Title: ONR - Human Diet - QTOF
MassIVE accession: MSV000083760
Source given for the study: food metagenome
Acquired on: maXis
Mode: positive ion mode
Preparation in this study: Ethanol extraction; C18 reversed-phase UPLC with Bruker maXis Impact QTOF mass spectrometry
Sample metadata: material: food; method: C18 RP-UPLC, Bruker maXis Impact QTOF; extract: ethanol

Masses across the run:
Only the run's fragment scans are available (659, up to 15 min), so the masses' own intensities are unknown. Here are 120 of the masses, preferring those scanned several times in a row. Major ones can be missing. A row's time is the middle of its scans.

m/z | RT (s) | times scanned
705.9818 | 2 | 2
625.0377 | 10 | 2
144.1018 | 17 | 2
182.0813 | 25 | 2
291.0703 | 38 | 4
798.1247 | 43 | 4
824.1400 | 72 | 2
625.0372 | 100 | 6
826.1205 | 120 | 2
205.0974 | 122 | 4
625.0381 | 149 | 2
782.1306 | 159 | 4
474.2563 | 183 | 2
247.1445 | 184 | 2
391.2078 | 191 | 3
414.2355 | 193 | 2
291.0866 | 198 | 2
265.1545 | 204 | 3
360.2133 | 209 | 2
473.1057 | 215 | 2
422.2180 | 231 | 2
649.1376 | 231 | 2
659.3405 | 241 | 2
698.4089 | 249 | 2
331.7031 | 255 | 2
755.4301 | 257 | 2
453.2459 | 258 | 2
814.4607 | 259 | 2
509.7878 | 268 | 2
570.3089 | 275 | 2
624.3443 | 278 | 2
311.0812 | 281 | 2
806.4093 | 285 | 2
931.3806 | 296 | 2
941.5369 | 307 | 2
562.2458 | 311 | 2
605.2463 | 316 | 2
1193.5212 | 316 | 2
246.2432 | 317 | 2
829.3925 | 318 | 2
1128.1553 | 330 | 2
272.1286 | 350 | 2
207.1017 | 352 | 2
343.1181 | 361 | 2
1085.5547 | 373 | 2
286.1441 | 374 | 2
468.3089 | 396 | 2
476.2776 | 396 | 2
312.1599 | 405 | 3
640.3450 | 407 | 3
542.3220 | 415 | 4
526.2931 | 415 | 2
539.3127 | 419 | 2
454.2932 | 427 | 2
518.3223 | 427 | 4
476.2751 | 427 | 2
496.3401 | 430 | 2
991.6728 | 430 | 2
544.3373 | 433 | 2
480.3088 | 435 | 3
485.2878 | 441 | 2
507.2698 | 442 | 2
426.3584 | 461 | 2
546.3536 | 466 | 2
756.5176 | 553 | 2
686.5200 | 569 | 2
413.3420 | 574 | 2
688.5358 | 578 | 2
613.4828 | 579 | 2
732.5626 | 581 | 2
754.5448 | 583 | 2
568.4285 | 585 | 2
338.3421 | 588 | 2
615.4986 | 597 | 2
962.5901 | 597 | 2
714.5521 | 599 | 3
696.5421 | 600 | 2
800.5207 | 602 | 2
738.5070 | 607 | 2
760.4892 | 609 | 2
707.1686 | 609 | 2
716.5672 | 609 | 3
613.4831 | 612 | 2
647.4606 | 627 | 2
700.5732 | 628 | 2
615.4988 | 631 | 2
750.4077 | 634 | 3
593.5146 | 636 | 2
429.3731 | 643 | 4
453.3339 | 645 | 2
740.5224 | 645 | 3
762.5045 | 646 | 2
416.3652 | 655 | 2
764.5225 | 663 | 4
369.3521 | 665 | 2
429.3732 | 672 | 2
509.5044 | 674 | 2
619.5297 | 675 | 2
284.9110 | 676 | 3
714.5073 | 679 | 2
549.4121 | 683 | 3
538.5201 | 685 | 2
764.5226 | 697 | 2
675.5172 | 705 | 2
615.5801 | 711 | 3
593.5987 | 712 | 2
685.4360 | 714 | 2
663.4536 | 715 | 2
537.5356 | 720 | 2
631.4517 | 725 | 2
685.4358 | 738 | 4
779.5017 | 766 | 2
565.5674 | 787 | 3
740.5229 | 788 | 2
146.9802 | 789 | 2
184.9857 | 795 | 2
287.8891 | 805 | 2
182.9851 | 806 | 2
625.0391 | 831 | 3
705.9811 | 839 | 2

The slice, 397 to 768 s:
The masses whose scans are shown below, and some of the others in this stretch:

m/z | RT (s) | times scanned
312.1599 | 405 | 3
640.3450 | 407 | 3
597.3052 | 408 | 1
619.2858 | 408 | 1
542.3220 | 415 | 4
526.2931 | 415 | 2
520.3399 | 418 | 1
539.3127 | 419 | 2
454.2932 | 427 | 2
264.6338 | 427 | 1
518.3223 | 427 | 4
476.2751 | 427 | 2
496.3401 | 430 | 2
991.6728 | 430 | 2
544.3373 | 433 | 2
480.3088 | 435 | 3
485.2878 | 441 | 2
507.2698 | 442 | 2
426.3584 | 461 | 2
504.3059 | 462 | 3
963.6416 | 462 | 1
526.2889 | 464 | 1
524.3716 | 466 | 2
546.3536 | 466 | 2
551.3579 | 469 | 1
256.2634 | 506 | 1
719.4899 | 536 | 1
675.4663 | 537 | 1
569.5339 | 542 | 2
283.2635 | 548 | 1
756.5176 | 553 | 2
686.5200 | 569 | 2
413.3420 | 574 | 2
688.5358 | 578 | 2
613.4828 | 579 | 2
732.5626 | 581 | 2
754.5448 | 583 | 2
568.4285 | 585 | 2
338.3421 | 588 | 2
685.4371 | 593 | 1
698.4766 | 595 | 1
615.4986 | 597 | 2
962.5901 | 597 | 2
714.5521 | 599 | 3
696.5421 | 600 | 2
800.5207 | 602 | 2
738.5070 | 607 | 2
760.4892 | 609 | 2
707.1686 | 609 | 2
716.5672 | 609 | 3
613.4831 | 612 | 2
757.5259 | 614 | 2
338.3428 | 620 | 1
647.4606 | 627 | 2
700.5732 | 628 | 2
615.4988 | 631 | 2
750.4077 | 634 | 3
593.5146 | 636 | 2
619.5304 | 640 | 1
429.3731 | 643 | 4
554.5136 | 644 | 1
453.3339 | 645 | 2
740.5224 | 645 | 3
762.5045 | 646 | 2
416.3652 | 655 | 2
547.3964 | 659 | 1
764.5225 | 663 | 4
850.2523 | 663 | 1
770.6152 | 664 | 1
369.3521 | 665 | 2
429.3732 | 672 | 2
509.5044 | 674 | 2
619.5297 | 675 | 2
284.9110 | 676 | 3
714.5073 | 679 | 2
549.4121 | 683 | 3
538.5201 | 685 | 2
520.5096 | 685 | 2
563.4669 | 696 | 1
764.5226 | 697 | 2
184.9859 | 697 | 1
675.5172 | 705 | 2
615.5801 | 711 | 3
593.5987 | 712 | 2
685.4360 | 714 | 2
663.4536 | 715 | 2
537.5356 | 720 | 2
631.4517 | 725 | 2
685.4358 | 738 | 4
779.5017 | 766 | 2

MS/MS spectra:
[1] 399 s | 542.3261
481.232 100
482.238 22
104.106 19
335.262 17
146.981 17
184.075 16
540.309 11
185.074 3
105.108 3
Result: The ion is C28H49NO7P+. Much of the strong signal is not assigned to this ion.

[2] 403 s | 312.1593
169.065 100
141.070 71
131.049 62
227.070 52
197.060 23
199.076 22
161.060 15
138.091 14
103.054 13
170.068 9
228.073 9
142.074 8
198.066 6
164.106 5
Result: [M+H]+ of C19H21NO3, probably Piperettine, O=C(C=CC=CC=Cc1ccc2c(c1)OCO2)N1CCCCC1. Estimated probability 0.71. Likely class: Benzodioxoles.
Peak formulas, by exact mass:
227.070: C14H11O3+ from *C(=O)C=CC=CC=Cc1ccc2c(c1)OCO2
199.076: C13H11O2+ from *C=CC=CC=Cc1ccc2c(c1)OCO2
197.060: C13H9O2+ (loss of C6H13NO)
169.065: C12H9O+ (loss of C7H13NO2)
161.060: C10H9O2+ (loss of C9H13NO)
141.070: C11H9+ (loss of C8H13NO3)
138.091: C8H12NO+ from *C=CC(=O)N1CCCCC1
131.049: C9H7O+ (loss of C10H15NO2)
103.054: C8H7+
Possible structures for C19H21NO3 [M+H]+ (probability):
Piperettine, O=C(C=CC=CC=Cc1ccc2c(c1)OCO2)N1CCCCC1, p=0.71
something else, p=0.29

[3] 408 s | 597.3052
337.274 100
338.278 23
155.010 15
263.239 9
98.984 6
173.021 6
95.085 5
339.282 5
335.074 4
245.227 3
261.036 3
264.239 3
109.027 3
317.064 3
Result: Tentatively the lipid LPI 18:2 (C27H49O12P, [M+H]+). Estimated probability 0.67.
Peak formulas, by exact mass:
337.274: C21H37O3+
173.021: C3H10O6P+
155.010: C3H8O5P+
98.984: H4O4P+
95.085: C7H11+

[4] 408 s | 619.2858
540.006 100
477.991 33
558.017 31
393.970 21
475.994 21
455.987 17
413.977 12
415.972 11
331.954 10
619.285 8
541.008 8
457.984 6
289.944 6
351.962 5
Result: Appears at about the same time as scan 3, and together they fit one molecule, C27H49O12P, as [M+H]+ there and [M+Na]+ here. The ion is then C27H49NaO12P+.

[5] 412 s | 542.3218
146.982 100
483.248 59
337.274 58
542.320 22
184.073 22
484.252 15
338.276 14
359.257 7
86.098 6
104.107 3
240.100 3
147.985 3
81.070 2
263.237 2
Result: Likely formula C26H50NO7P ([M+Na]+, ion C26H50NNaO7P+). Estimated probability 1.00. Likely class: Glycerophospholipids.
Peak formulas, by exact mass:
542.320: C26H50NNaO7P+ (precursor)
483.248: C23H41NaO7P+ (loss of C3H9N)
359.257: C21H36NaO3+ (loss of C5H14NO4P)
337.274: C21H37O3+
146.982: C2H5NaO4P+

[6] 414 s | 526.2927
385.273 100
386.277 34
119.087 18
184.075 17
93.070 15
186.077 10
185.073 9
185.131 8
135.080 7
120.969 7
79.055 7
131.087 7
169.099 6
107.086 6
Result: The ion is C27H45NO7P+.

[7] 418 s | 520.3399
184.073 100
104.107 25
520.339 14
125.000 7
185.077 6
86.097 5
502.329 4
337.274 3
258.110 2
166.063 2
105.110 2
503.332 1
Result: Appears at about the same time as scan 5, and together they fit one molecule, C26H50NO7P, as [M+Na]+ there and [M+H]+ here. [M+H]+ of LPC 18:2, C26H50NO7P (rule-based lipid annotation). Double-bond position and branching are not determined.
Peak formulas, by exact mass:
520.339: C26H51NO7P+ (precursor)
502.329: C26H49NO6P+ (loss of H2O)
184.073: C5H15NO4P+
125.000: C2H6O4P+
104.107: C5H14NO+
86.097: C5H12N+

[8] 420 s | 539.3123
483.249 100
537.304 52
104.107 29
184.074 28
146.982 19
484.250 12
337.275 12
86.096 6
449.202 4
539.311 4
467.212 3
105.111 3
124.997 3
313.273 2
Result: Ion formula probably C27H49NaO7P+. Another ion of the same compound would help confirm this. Estimated probability 0.78.
Peak formulas, by exact mass:
483.249: C23H41NaO7P+ (loss of C4H8)
146.982: C2H5NaO4P+

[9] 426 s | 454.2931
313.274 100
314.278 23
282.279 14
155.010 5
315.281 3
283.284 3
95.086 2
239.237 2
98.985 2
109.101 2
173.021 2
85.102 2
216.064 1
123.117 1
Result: Lipid: LPE 16:0 (C21H44NO7P, [M+H]+). The spectrum gives chain length, not branching or attachment site.
Peak formulas, by exact mass:
313.274: C19H37O3+ (loss of C2H8NO4P)
282.279: C18H36NO+ (loss of C3H9O6P)
155.010: C3H8O5P+

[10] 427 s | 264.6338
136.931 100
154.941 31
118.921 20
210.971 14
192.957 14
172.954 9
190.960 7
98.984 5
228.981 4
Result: Reads as inorganic or metal-containing ion. Estimated probability 0.80.

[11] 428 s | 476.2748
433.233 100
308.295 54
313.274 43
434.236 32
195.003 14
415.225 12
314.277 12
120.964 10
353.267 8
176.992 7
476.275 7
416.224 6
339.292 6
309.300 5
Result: Appears at about the same time as scan 9, and the two masses fit one molecule, C21H44NO7P, as [M+H]+ there and [M+Na]+ here. Tentatively the lipid LPE 16:0 (C21H44NO7P, [M+Na]+). Estimated probability 0.55.
Peak formulas, by exact mass:
476.275: C21H44NNaO7P+ (precursor)
433.233: C19H39NaO7P+ (loss of C2H5N)
353.267: C19H38NaO4+ (loss of C2H6NO3P)
313.274: C19H37O3+ (loss of C2H7NNaO4P)
308.295: C20H38NO+
195.003: C3H9NaO6P+
176.992: C3H7NaO5P+

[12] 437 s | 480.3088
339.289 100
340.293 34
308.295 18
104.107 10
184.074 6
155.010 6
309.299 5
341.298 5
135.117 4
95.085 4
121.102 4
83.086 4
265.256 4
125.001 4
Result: The ion is C23H47NO7P+. Estimated probability 1.00. Likely class: Glycerophospholipids.
Peak formulas, by exact mass:
339.289: C21H39O3+ (loss of C2H8NO4P)
308.295: C20H38NO+ (loss of C3H9O6P)
184.074: C5H15NO4P+
155.010: C3H8O5P+
135.117: C10H15+
104.107: C5H14NO+
95.085: C7H11+

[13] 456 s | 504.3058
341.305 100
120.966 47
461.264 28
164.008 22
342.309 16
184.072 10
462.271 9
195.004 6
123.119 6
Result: Likely the lipid LPE 18:0 (C23H48NO7P, [M+Na]+). Estimated probability 0.76.
Peak formulas, by exact mass:
461.264: C21H43NaO7P+ (loss of C2H5N)
341.305: C21H41O3+ (loss of C2H7NNaO4P)
195.004: C3H9NaO6P+
164.008: C2H8NNaO4P+

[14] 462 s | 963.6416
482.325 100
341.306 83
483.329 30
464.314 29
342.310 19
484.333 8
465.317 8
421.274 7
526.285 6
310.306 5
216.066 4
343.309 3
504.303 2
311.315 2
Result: Comes out with scan 13, and together they fit one molecule, C23H48NO7P, as [M+Na]+ there and [2M+H]+ here. The ion is then C46H97N2O14P2+.
Peak formulas, by exact mass:
482.325: C23H49NO7P+
464.314: C23H47NO6P+
341.306: C21H41O3+

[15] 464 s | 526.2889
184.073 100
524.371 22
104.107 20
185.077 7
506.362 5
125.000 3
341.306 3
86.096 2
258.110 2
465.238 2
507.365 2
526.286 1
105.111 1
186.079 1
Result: Comes out with scan 13, and together they fit one molecule, C23H48NO7P, as [M+Na]+ there and [M+2Na-H]+ here. Going by this scan only: Low-mass fragments fit 104.107 C5H14NO+. Often a marker: 104.107 (choline); isomers are possible. Candidate ion formulas, none certain: C27H41N3NaO6+, score 0.18. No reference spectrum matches.

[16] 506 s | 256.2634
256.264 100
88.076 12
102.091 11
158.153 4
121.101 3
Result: Likely formula C16H33NO ([M+H]+, ion C16H34NO+). Estimated probability 0.90.
Peak formulas, by exact mass:
256.264: C16H34NO+ (precursor)
158.153: C9H20NO+ (loss of C7H14)
121.101: C9H13+
102.091: C5H12NO+ (loss of C11H22)
88.076: C4H10NO+ (loss of C12H24)

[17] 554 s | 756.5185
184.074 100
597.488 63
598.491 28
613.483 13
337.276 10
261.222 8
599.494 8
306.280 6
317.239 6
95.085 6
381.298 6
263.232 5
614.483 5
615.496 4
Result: Tentatively the lipid PE 36:4;O (C41H74NO9P, [M+H]+). Estimated probability 0.59.
Peak formulas, by exact mass:
597.488: C39H65O4+
306.280: C20H36NO+
261.222: C18H29O+
184.074: C5H15NO4P+
95.085: C7H11+

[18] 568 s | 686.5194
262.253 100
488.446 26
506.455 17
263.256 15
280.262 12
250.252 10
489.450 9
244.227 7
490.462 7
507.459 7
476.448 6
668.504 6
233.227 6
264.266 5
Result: Tentatively the lipid HexCer 32:2;O3 (C38H71NO9, [M+H]+). Estimated probability 0.62.
Peak formulas, by exact mass:
506.455: C32H60NO3+ (loss of C6H12O6)
490.462: C32H60NO2+ (loss of C6H12O7)
488.446: C32H58NO2+ (loss of C6H14O7)
262.253: C18H32N+
250.252: C17H32N+
244.227: C14H30NO2+
233.227: C17H29+

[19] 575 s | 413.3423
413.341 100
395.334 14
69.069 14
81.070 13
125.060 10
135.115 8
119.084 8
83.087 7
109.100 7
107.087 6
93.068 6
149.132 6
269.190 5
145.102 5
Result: Likely formula C28H44O2 ([M+H]+, ion C28H45O2+). Estimated probability 0.71. Likely class: Steroids and steroid derivatives.
Peak formulas, by exact mass:
413.341: C28H45O2+ (precursor)
269.190: C19H25O+ (loss of C9H20O)
149.132: C11H17+
145.102: C11H13+
125.060: C7H9O2+
109.100: C8H13+
81.070: C6H9+
69.069: C5H9+
Possible structures for C28H44O2 [M+H]+ (probability):
1alpha-hydroxyvitamin D2, C=C1C(=CC=C2CCCC3(C)C2CCC3C(C)C=CC(C)C(C)C)CC(O)CC1O, p=0.32
25-hydroxyvitamin D2, C=C1CCC(O)CC1=CC=C1CCCC2(C)C1CCC2C(C)C=CC(C)C(C)(C)O, p=0.13
C=C1CCC(=CC=C2CCCC3(C)C2CCC3C(C)CCCC(C)(C)O)C(=C)C1O, p=0.04
C=C1CCC(O)CC1=CC=C1CCCC2(C)C1CCC2C(C)(O)C=CC(C)C(C)C, p=0.03
something else, p=0.48

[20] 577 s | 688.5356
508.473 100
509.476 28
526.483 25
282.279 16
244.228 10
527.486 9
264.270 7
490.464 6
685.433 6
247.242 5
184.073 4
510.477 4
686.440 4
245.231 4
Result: Tentatively the lipid HexCer 32:1;O3 (C38H73NO9, [M+H]+). Estimated probability 0.55.
Peak formulas, by exact mass:
526.483: C32H64NO4+ (loss of C6H10O5)
508.473: C32H62NO3+ (loss of C6H12O6)
282.279: C18H36NO+
247.242: C18H31+
244.228: C14H30NO2+

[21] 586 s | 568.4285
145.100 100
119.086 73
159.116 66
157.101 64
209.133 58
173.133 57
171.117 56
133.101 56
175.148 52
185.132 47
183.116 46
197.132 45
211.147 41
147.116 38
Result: Low-mass fragments fit 173.133 C13H17+, 171.117 C13H15+, 159.116 C12H15+, 157.101 C12H13+, 133.101 C10H13+, 119.086 C9H11+. Formula: undetermined. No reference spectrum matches.

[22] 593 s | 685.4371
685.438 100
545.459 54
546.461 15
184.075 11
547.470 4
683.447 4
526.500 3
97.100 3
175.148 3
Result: Ion formula probably C42H63NaO4P+. Another ion of the same compound would help confirm this.

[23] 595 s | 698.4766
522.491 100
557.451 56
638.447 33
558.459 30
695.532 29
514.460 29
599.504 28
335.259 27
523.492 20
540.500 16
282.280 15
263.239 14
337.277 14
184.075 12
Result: Ion formula probably C38H69NO8P+.

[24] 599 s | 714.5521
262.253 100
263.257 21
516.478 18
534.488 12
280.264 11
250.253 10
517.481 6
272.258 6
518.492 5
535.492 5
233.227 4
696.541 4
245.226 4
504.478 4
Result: Tentatively the lipid HexCer 34:2;O3 (C40H75NO9, [M+H]+). Estimated probability 0.53.
Peak formulas, by exact mass:
696.541: C40H74NO8+ (loss of H2O)
534.488: C34H64NO3+ (loss of C6H12O6)
518.492: C34H64NO2+ (loss of C6H12O7)
516.478: C34H62NO2+ (loss of C6H14O7)
280.264: C18H34NO+
272.258: C16H34NO2+
262.253: C18H32N+
250.253: C17H32N+
245.226: C18H29+
233.227: C17H29+

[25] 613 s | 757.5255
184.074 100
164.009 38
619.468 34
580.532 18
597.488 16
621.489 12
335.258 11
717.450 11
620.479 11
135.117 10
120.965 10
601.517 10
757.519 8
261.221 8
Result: Low-mass fragments fit 135.117 C10H15+. Formula: undetermined. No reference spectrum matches.

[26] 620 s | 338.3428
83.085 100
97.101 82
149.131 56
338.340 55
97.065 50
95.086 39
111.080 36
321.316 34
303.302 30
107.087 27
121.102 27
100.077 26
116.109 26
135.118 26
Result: Likely formula C22H43NO ([M+H]+, ion C22H44NO+). Estimated probability 0.91. Likely class: Fatty Acyls.
Peak formulas, by exact mass:
338.340: C22H44NO+ (precursor)
321.316: C22H41O+ (loss of NH3)
135.118: C10H15+
121.102: C9H13+
111.080: C7H11O+
100.077: C5H10NO+
97.101: C7H13+
97.065: C6H9O+
95.086: C7H11+
83.085: C6H11+

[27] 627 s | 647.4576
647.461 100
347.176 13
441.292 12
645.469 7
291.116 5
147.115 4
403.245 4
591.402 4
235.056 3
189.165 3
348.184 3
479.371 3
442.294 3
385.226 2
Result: The ion is C42H64O3P+. This scan alone may not settle the call.

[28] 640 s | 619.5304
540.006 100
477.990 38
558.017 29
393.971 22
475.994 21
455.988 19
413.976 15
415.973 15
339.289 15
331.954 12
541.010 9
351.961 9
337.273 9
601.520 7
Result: Ion formula probably C39H71O5+. Much of the strong signal is not assigned to this ion.

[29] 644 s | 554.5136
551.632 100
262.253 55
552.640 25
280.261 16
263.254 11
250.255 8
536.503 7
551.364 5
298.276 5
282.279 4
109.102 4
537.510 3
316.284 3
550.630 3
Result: The ion is C34H68NO4+. Much of the strong signal is not assigned to this ion.

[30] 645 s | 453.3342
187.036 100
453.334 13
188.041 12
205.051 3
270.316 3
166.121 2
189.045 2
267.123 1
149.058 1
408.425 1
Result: Ion formula probably C28H46NaO3+. Estimated probability 0.58.
Peak formulas, by exact mass:
453.334: C28H46NaO3+ (precursor)
187.036: C9H8NaO3+
Possible structures for C28H46O3 [M+Na]+ (probability):
Cc1c(O)cc2c(c1C=O)OC(C)(CCCC(C)CCCC(C)CCCC(C)C)CC2, p=0.11
Cc1cc(O)c(C=O)c2c1OC(C)(CCCC(C)CCCC(C)CCCC(C)C)CC2, p=0.10
CC(=O)c1c(O)ccc2c1OC(C)(CCCC(C)CCCC(C)CCCC(C)C)CC2, p=0.06
CC(=O)c1cc2c(cc1O)OC(C)(CCCC(C)CCCC(C)CCCC(C)C)CC2, p=0.04
something else, p=0.69

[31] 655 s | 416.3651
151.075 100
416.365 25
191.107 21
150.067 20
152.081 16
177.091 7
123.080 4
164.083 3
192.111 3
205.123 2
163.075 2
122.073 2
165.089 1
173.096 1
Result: Candidate ion formulas, none certain: C24H51NO2P+, score 0.10. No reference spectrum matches.

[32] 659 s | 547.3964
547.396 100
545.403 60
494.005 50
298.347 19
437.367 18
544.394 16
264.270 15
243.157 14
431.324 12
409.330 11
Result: The ion is C31H56NaO6+. This scan alone may not settle the call. Much of the strong signal is not assigned to this ion.

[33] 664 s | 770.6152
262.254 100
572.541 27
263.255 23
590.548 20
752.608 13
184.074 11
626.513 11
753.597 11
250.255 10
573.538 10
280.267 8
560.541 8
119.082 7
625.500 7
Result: Likely formula C44H83NO9 ([M+H]+, ion C44H84NO9+). Estimated probability 0.92. Likely class: Sphingolipids. This scan alone may not settle the call.
Peak formulas, by exact mass:
573.538: C42H69+
572.541: C38H70NO2+ (loss of C6H14O7)
560.541: C37H70NO2+
262.254: C18H32N+

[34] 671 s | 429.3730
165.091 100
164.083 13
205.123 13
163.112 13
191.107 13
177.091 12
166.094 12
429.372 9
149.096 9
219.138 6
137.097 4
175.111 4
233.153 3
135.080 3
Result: Likely formula C29H48O2 ([M+H]+, ion C29H49O2+). Estimated probability 0.74. Likely class: Prenol lipids.
Peak formulas, by exact mass:
429.372: C29H49O2+ (precursor)
219.138: C14H19O2+
205.123: C13H17O2+
191.107: C12H15O2+
177.091: C11H13O2+
165.091: C10H13O2+
164.083: C10H12O2+•
163.112: C11H15O+
149.096: C10H13O+
137.097: C9H13O+

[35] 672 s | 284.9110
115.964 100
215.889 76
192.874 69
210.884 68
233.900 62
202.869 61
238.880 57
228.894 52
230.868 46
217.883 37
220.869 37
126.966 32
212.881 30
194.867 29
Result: Reads as inorganic or metal-containing ion. Estimated probability 0.80.

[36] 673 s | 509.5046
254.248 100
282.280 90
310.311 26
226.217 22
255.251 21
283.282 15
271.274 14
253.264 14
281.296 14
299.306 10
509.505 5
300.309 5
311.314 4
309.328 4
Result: Tentatively N-[2-(tetradecanoylamino)ethyl]hexadecanamide, CCCCCCCCCCCCCCCC(=O)NCCNC(=O)CCCCCCCCCCCCC or a related isomer (C32H64N2O2, [M+H]+). Estimated probability 0.50. Likely class: Fatty Acyls.
Peak formulas, by exact mass:
509.505: C32H65N2O2+ (precursor)
310.311: C20H40NO+ (loss of C12H25NO)
299.306: C18H39N2O+
282.280: C18H36NO+
281.296: C18H37N2+
271.274: C16H35N2O+
254.248: C16H32NO+
253.264: C16H33N2+
226.217: C14H28NO+

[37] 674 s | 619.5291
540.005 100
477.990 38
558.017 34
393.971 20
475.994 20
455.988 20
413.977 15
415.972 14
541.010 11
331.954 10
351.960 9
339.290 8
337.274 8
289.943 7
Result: Ion formula probably C39H71O5+. Much of the strong signal is not assigned to this ion.

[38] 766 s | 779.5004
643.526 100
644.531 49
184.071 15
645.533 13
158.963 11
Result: Ion formula probably C42H77KO8P+. Another ion of the same compound would help confirm this.

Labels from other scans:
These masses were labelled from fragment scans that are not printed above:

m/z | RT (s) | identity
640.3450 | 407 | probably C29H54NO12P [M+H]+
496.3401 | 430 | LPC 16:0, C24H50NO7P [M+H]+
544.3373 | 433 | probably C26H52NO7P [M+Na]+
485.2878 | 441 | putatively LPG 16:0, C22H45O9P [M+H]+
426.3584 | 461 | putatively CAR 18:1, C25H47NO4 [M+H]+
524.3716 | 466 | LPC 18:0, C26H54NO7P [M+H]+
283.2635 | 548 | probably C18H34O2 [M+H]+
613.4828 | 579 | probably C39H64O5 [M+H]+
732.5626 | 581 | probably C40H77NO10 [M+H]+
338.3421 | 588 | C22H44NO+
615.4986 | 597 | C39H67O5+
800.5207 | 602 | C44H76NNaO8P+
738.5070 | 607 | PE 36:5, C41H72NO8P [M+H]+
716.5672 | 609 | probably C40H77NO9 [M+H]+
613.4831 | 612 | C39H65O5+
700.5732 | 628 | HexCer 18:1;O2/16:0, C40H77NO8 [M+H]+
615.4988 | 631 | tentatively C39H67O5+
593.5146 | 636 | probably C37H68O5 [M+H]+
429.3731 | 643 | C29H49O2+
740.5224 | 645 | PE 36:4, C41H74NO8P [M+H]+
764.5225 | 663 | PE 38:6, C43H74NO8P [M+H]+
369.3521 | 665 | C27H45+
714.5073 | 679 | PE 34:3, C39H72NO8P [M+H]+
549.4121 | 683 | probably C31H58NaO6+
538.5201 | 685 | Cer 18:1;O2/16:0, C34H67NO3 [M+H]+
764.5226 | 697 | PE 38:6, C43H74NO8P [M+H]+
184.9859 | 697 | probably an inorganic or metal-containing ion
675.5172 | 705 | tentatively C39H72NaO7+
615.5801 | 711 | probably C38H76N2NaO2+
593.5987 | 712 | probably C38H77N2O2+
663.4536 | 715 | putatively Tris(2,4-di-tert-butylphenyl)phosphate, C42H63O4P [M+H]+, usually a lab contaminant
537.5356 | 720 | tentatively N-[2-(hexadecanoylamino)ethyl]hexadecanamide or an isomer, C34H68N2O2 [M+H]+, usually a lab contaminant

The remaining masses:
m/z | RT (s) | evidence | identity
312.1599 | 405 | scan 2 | likely Piperettine, C19H21NO3 [M+H]+
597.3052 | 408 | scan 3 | tentatively LPI 18:2, C27H49O12P [M+H]+
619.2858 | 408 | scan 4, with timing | probably [M+Na]+ of the molecule that gives 597.3052 (tentatively LPI 18:2)
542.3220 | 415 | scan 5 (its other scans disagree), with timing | probably [M+Na]+ of the molecule that gives 520.3399 (LPC 18:2)
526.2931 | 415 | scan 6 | probably C27H45NO7P+
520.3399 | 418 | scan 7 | LPC 18:2, C26H50NO7P [M+H]+
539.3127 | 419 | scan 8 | tentatively C27H49NaO7P+
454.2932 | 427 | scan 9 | LPE 16:0, C21H44NO7P [M+H]+
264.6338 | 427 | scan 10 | probably an inorganic or metal-containing ion
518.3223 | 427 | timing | probably [M+Na]+ of the molecule that gives 496.3401 (LPC 16:0)
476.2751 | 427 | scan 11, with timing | probably [M+Na]+ of the molecule that gives 454.2932 (LPE 16:0)
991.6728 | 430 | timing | probably [2M+H]+ of the molecule that gives 496.3401 (LPC 16:0)
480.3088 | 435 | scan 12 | C23H47NO7P+
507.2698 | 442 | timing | probably [M+Na]+ of the molecule that gives 485.2878 (putatively LPG 16:0)
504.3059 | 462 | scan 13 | likely LPE 18:0, C23H48NO7P [M+Na]+
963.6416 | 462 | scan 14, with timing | probably [2M+H]+ of the molecule that gives 504.3059 (likely LPE 18:0)
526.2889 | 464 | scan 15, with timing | probably [M+2Na-H]+ of the molecule that gives 504.3059 (likely LPE 18:0)
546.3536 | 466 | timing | probably [M+Na]+ of the molecule that gives 524.3716 (LPC 18:0)
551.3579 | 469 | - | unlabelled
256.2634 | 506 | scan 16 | probably C16H33NO [M+H]+
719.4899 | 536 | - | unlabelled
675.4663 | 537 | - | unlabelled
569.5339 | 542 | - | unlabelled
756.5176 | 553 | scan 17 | tentatively PE 36:4;O, C41H74NO9P [M+H]+
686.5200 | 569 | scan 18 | tentatively HexCer 32:2;O3, C38H71NO9 [M+H]+
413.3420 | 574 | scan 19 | probably C28H44O2 [M+H]+
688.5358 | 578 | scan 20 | tentatively HexCer 32:1;O3, C38H73NO9 [M+H]+
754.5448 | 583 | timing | probably [M+Na]+ of the molecule that gives 732.5626 (C40H77NO10)
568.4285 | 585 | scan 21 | unlabelled
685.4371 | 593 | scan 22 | tentatively C42H63NaO4P+
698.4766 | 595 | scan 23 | tentatively C38H69NO8P+
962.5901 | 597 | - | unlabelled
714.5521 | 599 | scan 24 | tentatively HexCer 34:2;O3, C40H75NO9 [M+H]+
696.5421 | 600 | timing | probably [M+H-H2O]+ of the molecule that gives 714.5521 (tentatively HexCer 34:2;O3)
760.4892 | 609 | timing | probably [M+Na]+ of the molecule that gives 738.5070 (PE 36:5)
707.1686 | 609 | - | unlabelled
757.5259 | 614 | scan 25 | unlabelled
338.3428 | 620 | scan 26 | probably C22H43NO [M+H]+
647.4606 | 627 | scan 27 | probably C42H64O3P+
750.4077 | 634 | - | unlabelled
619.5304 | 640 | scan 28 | tentatively C39H71O5+ (the spectrum may be mixed)
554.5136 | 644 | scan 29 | probably C34H68NO4+ (the spectrum may be mixed)
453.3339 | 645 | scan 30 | tentatively C28H46NaO3+
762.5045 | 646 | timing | probably [M+Na]+ of the molecule that gives 740.5224 (PE 36:4)
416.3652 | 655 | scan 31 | unlabelled
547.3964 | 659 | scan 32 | probably C31H56NaO6+ (the spectrum may be mixed)
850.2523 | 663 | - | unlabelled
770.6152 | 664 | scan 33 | probably C44H83NO9 [M+H]+
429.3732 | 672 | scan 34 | probably C29H48O2 [M+H]+
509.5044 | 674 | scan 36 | tentatively N-[2-(tetradecanoylamino)ethyl]hexadecanamide or an isomer, C32H64N2O2 [M+H]+, usually a lab contaminant
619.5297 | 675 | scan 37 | tentatively C39H71O5+ (the spectrum may be mixed)
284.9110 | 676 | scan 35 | probably an inorganic or metal-containing ion
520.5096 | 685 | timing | probably [M+H-H2O]+ of the molecule that gives 538.5201 (Cer 18:1;O2/16:0)
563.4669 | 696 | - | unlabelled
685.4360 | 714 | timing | probably [M+Na]+ of the molecule that gives 663.4536 (putatively Tris(2,4-di-tert-butylphenyl)phosphate), usually a lab contaminant
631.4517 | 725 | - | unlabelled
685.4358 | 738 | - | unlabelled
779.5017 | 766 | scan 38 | tentatively C42H77KO8P+

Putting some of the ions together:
- At 408 s, 2 masses probably come from one molecule, tentatively LPI 18:2 (C27H49O12P): 597.3052 [M+H]+ and 619.2858 [M+Na]+.
- At 418 s, 2 masses probably come from one molecule, LPC 18:2 (C26H50NO7P): 520.3399 [M+H]+ and 542.3220 [M+Na]+.
- At 427 s, 2 masses probably come from one molecule, LPE 16:0 (C21H44NO7P): 454.2932 [M+H]+ and 476.2751 [M+Na]+.
- At 430 s, 3 masses probably come from one molecule, LPC 16:0 (C24H50NO7P): 496.3401 [M+H]+, 518.3223 [M+Na]+ and 991.6728 [2M+H]+.
- At 441 s, 2 masses probably come from one molecule, putatively LPG 16:0 (C22H45O9P): 485.2878 [M+H]+ and 507.2698 [M+Na]+.
- At 462 s, 3 masses probably come from one molecule, likely LPE 18:0 (C23H48NO7P): 504.3059 [M+Na]+, 526.2889 [M+2Na-H]+ and 963.6416 [2M+H]+.
- At 466 s, 2 masses probably come from one molecule, LPC 18:0 (C26H54NO7P): 524.3716 [M+H]+ and 546.3536 [M+Na]+.
- At 581 s, 2 masses probably come from one molecule, C40H77NO10: 732.5626 [M+H]+ and 754.5448 [M+Na]+.
- At 599 s, 2 masses probably come from one molecule, tentatively HexCer 34:2;O3 (C40H75NO9): 714.5521 [M+H]+ and 696.5421 [M+H-H2O]+.
- At 607 s, 2 masses probably come from one molecule, PE 36:5 (C41H72NO8P): 738.5070 [M+H]+ and 760.4892 [M+Na]+.
- At 645 s, 2 masses probably come from one molecule, PE 36:4 (C41H74NO8P): 740.5224 [M+H]+ and 762.5045 [M+Na]+.
- At 685 s, 2 masses probably come from one molecule, Cer 18:1;O2/16:0 (C34H67NO3): 538.5201 [M+H]+ and 520.5096 [M+H-H2O]+.
- At 715 s, 2 masses probably come from one molecule, putatively Tris(2,4-di-tert-butylphenyl)phosphate (C42H63O4P), usually a lab contaminant: 663.4536 [M+H]+ and 685.4360 [M+Na]+.